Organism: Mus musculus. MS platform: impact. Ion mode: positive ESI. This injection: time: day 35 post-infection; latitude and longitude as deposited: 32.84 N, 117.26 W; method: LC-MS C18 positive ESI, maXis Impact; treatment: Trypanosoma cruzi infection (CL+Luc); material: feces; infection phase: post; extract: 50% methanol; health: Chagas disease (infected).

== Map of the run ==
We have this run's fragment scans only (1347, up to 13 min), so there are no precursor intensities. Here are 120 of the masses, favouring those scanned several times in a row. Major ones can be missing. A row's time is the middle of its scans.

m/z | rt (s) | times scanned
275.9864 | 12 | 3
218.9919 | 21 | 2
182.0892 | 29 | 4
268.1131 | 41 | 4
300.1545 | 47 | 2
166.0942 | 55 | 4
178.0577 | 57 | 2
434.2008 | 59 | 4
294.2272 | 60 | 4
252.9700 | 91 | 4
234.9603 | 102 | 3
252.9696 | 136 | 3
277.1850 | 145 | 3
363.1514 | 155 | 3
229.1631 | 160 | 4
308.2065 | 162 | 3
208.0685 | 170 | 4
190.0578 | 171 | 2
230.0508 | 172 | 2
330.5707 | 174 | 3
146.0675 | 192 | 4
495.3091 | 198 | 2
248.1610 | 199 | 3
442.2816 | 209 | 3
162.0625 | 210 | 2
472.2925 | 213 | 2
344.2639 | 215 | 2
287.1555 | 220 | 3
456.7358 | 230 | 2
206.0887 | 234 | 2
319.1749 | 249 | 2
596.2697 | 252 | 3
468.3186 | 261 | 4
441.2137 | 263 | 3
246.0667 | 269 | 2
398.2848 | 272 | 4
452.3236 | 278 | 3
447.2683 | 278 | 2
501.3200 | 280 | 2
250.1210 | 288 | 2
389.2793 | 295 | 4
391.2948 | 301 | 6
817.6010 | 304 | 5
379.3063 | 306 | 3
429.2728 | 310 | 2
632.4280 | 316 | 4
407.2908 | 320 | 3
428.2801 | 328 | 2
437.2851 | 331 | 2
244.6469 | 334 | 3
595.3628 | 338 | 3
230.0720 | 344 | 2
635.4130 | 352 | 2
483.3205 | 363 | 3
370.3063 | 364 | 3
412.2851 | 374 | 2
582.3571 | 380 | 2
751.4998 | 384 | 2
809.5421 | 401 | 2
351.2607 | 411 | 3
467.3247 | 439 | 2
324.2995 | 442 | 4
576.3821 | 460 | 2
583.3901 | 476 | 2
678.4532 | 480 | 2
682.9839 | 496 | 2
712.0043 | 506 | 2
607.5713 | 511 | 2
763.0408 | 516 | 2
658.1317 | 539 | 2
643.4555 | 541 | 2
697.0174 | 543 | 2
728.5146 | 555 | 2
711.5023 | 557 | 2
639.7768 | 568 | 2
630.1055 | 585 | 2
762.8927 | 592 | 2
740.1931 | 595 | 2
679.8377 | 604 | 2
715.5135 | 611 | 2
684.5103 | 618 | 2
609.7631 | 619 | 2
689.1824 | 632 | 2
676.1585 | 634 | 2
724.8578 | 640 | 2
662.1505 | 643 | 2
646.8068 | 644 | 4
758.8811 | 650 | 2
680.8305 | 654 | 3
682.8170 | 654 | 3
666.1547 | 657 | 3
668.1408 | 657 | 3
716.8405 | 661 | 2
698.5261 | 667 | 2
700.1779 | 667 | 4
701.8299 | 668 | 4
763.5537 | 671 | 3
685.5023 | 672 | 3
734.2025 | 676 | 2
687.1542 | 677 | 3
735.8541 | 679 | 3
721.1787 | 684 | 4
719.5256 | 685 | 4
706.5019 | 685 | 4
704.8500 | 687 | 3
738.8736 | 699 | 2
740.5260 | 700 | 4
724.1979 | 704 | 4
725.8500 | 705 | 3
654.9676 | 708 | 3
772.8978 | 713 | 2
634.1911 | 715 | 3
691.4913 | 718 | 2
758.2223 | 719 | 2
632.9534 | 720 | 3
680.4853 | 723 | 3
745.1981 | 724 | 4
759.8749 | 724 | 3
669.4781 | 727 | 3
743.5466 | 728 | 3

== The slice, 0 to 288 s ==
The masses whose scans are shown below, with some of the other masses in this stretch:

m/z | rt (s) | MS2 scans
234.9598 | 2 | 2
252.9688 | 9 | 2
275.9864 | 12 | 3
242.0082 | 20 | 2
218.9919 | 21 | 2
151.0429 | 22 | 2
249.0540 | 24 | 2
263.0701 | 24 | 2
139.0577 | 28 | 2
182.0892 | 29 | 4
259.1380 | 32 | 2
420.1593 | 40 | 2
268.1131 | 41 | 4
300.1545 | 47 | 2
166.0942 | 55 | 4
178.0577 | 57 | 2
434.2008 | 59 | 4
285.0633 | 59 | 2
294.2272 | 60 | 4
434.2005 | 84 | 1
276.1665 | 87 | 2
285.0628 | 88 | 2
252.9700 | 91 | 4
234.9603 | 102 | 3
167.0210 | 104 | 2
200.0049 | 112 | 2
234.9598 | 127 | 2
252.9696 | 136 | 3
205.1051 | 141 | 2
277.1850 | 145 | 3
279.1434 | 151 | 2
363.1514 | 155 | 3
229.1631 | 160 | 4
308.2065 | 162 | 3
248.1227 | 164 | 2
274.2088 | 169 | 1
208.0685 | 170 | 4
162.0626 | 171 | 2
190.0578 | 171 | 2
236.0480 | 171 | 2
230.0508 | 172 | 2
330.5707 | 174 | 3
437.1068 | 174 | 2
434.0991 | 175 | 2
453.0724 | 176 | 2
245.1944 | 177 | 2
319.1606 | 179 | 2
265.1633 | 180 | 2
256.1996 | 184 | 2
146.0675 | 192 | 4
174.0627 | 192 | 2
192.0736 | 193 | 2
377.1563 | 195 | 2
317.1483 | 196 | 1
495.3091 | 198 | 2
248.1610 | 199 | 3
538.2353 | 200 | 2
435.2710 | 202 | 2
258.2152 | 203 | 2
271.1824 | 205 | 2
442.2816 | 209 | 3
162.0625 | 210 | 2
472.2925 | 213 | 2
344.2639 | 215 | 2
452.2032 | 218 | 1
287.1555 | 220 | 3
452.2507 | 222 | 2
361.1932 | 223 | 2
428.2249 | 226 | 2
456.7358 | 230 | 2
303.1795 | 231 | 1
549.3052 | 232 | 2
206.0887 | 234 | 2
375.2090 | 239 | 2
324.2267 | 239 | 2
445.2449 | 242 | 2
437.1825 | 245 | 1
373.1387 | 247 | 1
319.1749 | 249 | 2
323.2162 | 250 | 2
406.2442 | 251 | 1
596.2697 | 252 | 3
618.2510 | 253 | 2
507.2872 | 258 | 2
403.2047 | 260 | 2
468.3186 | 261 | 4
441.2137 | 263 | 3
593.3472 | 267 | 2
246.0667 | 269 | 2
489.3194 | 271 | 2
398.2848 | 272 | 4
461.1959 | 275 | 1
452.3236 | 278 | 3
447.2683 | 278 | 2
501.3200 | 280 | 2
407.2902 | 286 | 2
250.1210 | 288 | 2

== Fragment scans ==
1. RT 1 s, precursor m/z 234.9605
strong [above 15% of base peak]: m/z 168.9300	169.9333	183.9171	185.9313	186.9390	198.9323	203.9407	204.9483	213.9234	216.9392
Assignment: Reads as inorganic or metal-containing ion. (p = 0.80)

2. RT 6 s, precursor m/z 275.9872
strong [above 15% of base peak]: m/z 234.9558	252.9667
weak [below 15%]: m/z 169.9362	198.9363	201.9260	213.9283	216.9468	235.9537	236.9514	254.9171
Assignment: Reads as inorganic or metal-containing ion. (p = 0.80)

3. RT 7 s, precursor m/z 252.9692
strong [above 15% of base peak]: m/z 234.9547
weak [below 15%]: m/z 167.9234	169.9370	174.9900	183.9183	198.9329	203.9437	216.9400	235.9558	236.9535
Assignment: Reads as inorganic or metal-containing ion. (p = 0.80)

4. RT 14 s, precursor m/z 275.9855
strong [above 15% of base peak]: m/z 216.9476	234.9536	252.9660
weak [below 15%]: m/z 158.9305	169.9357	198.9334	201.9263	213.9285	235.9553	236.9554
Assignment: Reads as inorganic or metal-containing ion. (p = 0.80)

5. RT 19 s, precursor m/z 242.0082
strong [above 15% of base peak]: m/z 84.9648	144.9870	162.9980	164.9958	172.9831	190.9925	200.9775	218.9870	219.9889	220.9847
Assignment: Reads as inorganic or metal-containing ion. (p = 0.80)

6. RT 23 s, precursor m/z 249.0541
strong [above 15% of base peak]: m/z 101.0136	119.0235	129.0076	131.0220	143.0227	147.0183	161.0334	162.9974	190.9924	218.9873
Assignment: Likely calcium adduct ion: CaC11H14N2Cl+. (p = 0.58)

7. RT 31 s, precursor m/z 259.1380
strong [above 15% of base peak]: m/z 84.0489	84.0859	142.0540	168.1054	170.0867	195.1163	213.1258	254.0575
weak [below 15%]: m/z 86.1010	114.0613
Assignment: Unknown.

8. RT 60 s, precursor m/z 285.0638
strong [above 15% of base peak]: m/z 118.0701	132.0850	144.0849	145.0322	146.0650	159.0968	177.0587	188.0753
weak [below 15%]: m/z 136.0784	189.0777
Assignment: Ion formula probably C11H14N2O5P+. A better scan would help confirm this. Much of the strong signal is not assigned to this ion.

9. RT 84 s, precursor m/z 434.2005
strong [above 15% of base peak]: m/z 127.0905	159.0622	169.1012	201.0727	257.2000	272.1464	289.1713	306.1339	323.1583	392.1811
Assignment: Mass differences fit C6H10O5 to 272.1464.

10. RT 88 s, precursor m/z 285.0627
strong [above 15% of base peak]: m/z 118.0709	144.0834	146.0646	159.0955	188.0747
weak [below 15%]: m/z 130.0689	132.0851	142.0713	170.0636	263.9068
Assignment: Ion formula probably C11H14N2O5P+. Much of the strong signal is not assigned to this ion.

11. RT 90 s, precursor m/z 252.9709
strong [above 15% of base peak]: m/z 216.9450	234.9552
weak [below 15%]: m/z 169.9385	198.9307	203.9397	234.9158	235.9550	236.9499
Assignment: Reads as inorganic or metal-containing ion. (p = 0.80)

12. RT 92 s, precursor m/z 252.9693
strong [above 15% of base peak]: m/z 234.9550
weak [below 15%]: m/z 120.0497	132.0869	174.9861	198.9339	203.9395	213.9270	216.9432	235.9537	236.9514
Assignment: Reads as inorganic or metal-containing ion. (p = 0.80)

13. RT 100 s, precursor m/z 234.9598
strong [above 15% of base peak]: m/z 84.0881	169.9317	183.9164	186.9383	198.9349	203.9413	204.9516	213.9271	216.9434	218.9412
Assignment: Reads as inorganic or metal-containing ion. (p = 0.80)

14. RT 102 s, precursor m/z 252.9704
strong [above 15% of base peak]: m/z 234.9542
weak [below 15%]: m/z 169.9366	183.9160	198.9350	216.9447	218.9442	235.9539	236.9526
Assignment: Reads as inorganic or metal-containing ion. (p = 0.80)

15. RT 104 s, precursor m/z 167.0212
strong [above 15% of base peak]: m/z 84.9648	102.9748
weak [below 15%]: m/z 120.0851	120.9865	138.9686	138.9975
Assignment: Reads as inorganic or metal-containing ion. (p = 0.80)

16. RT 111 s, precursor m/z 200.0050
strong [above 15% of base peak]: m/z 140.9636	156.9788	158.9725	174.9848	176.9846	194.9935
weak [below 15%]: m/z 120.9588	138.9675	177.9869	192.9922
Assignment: Reads as inorganic or metal-containing ion. (p = 0.80)

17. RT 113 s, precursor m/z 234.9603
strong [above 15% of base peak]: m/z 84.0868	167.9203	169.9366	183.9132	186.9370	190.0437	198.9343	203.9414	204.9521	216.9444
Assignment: Reads as inorganic or metal-containing ion. (p = 0.80)

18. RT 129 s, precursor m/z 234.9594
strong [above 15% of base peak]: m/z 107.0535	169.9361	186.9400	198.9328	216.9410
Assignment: Reads as inorganic or metal-containing ion. A better scan would help confirm this. (p = 0.77)

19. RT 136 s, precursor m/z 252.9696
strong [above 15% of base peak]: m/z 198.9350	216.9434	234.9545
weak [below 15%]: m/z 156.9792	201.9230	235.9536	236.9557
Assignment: Reads as inorganic or metal-containing ion. (p = 0.80)

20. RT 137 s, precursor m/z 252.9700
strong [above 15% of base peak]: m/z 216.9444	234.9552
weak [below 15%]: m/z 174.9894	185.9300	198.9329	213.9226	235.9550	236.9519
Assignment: Reads as inorganic or metal-containing ion. (p = 0.80)

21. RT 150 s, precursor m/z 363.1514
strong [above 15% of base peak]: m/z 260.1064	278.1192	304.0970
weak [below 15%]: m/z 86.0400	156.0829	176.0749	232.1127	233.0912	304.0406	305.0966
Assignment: Ion formula probably C16H24N2NaO6+. Another ion of the same compound would help confirm this. Much of the strong signal is not assigned to this ion.

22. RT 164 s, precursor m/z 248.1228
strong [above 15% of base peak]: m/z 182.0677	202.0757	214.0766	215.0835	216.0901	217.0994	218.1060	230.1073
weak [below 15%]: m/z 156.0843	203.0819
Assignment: Reads as metal adduct ion. (p = 0.51)

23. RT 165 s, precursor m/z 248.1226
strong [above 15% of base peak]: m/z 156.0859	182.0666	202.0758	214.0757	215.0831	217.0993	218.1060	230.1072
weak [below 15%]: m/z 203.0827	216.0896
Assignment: Reads as metal adduct ion. (p = 0.51)

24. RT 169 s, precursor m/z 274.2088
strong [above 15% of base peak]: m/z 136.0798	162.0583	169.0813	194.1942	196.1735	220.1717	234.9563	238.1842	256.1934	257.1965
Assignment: No annotation.

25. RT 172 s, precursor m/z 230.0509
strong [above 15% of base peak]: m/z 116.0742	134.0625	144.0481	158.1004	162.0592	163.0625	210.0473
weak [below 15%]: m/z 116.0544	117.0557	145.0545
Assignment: Small ions: 117.0557 C5H9O3+. Candidate ion formulas, none certain: C9H12NO4S+, score 0.19.

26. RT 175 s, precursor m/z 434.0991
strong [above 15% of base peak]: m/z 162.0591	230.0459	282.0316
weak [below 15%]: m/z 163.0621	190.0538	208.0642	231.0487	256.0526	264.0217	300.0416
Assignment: Candidate ion formulas, none certain: C15H21N3O10P+, score 0.24.

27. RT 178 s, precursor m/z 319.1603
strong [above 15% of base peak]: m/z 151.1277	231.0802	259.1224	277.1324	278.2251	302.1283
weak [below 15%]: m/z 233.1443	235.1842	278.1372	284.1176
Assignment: Reads as metal adduct ion. (p = 0.55)

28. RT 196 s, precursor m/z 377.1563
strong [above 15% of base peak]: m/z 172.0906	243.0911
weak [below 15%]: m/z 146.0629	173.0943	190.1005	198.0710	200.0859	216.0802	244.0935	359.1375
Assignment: Candidate ion formulas, none certain: C19H25N2O4S+, score 0.10.

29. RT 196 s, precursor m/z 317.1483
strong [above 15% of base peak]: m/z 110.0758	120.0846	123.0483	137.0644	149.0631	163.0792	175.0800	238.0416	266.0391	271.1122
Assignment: Ion formula probably C15H22N2NaO4+. Another ion of the same compound would help confirm this. Much of the strong signal is not assigned to this ion.

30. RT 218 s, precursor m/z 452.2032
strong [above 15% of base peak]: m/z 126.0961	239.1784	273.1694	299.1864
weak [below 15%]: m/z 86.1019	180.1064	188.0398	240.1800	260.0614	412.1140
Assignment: Candidate ion formulas, none certain: C25H30N3O3S+, score 0.16.

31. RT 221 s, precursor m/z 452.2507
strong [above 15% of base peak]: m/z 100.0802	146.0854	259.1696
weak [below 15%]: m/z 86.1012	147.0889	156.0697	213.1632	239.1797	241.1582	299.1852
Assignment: Ion formula probably C20H38NO10+. This spectrum alone may not be enough to confirm it. Much of the strong signal is not assigned to this ion.

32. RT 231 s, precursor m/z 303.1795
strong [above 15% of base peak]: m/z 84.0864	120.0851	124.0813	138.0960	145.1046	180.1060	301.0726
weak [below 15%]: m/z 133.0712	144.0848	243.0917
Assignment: Ion formula probably C11H23N6O4+. This spectrum alone may not be enough to confirm it. Much of the strong signal is not assigned to this ion.

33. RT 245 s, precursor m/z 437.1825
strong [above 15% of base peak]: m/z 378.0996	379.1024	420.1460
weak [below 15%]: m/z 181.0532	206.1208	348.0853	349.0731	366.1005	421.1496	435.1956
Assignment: Candidate ion formulas, none certain: C23H25N4O5+, score 0.12.

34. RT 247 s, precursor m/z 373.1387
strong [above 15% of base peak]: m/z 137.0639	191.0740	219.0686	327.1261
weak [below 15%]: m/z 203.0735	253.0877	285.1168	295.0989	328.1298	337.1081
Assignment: Likely calcium adduct ion: CaC12H29O10+. (p = 0.51)

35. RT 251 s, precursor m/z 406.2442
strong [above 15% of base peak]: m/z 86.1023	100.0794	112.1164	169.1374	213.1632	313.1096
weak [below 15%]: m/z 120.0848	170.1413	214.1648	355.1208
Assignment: Ion formula probably C17H37NNaO8+. Another ion of the same compound would help confirm this. Much of the strong signal is not assigned to this ion.

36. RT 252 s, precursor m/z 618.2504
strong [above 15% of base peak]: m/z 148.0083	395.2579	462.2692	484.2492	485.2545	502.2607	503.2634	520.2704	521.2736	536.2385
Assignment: Ion formula probably C26H46NNaO10PS+. (p = 0.58).
Candidates for C26H46NO10PS [M+Na]+, with the chance of each: CC(CCC(=O)NCCS(=O)(=O)O)C1CCC2C3C(O)CC4CC(OP(=O)(O)O)CCC4(C)C3CC(O)C12C: 0.15 | something else: 0.85

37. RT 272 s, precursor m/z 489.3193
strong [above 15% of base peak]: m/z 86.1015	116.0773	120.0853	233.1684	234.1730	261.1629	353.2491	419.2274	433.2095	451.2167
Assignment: No confident match or formula.

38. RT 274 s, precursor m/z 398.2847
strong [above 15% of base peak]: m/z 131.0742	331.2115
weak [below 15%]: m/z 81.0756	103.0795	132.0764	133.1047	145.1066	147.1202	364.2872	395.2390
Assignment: Candidate ion formulas, none certain: C21H40N3O2S+, score 0.09.

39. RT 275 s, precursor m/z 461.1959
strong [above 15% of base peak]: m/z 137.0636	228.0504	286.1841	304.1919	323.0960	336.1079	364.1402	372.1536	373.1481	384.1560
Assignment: Unknown.

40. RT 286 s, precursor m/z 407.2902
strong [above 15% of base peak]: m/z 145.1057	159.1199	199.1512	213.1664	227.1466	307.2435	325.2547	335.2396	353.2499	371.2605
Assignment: No confident match or formula.

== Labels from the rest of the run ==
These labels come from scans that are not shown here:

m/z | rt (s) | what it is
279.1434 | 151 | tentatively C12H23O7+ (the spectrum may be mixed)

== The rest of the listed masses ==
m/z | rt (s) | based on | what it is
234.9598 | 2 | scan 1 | probably an inorganic or metal-containing ion
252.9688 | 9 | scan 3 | probably an inorganic or metal-containing ion
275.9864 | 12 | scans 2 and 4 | probably an inorganic or metal-containing ion
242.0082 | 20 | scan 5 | probably an inorganic or metal-containing ion
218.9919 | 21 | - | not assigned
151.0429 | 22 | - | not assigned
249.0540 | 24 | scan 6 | probably a calcium adduct ion
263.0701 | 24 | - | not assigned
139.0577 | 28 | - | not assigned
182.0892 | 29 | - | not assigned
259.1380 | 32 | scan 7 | not assigned
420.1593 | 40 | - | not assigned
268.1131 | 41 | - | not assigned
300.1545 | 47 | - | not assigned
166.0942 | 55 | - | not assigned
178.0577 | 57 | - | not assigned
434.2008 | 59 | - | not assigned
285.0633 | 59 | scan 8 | tentatively C11H14N2O5P+ (the spectrum may be mixed)
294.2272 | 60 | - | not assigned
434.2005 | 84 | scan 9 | not assigned
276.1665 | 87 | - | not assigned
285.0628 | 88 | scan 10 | tentatively C11H14N2O5P+ (the spectrum may be mixed)
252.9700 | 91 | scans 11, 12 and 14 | probably an inorganic or metal-containing ion
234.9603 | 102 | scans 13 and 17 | probably an inorganic or metal-containing ion
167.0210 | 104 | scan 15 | probably an inorganic or metal-containing ion
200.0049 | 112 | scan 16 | probably an inorganic or metal-containing ion
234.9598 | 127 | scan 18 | probably an inorganic or metal-containing ion
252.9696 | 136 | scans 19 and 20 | probably an inorganic or metal-containing ion
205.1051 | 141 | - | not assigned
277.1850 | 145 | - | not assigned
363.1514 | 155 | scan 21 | tentatively C16H24N2NaO6+ (the spectrum may be mixed)
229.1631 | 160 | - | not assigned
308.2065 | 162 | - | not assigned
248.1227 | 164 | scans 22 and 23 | probably a metal adduct ion
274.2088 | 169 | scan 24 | not assigned
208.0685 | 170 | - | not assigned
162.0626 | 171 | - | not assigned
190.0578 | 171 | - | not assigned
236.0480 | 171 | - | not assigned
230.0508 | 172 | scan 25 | not assigned
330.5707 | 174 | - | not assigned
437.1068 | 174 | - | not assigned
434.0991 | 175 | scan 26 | not assigned
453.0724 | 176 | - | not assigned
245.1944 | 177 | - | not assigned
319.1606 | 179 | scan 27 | probably a metal adduct ion
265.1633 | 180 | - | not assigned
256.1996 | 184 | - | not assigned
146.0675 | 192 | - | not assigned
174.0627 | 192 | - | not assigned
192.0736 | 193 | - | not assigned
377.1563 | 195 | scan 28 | not assigned
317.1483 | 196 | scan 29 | tentatively C15H22N2NaO4+ (the spectrum may be mixed)
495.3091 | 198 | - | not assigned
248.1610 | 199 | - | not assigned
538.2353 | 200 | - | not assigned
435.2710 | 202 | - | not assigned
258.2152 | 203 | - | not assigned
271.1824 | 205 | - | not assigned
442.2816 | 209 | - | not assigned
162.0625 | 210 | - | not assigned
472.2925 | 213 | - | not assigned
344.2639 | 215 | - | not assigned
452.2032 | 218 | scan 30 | not assigned
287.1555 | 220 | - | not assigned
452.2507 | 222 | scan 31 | tentatively C20H38NO10+ (the spectrum may be mixed)
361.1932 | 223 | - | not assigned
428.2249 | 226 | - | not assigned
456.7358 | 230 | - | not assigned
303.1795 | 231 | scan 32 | tentatively C11H23N6O4+ (the spectrum may be mixed)
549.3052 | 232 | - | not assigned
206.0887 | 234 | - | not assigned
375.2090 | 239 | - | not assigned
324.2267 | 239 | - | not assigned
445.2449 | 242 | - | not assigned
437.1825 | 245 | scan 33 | not assigned
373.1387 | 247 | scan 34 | probably a calcium adduct ion
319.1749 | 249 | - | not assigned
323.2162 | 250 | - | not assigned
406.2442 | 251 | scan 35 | tentatively C17H37NNaO8+ (the spectrum may be mixed)
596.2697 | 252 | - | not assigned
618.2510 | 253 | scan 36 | tentatively C26H46NNaO10PS+
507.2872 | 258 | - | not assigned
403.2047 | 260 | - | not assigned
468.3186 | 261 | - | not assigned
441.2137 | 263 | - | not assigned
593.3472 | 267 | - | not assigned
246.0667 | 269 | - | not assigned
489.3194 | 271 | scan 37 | not assigned
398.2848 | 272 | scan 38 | not assigned
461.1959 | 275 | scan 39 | not assigned
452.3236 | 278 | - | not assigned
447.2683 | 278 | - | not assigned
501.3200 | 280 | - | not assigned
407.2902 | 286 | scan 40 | not assigned
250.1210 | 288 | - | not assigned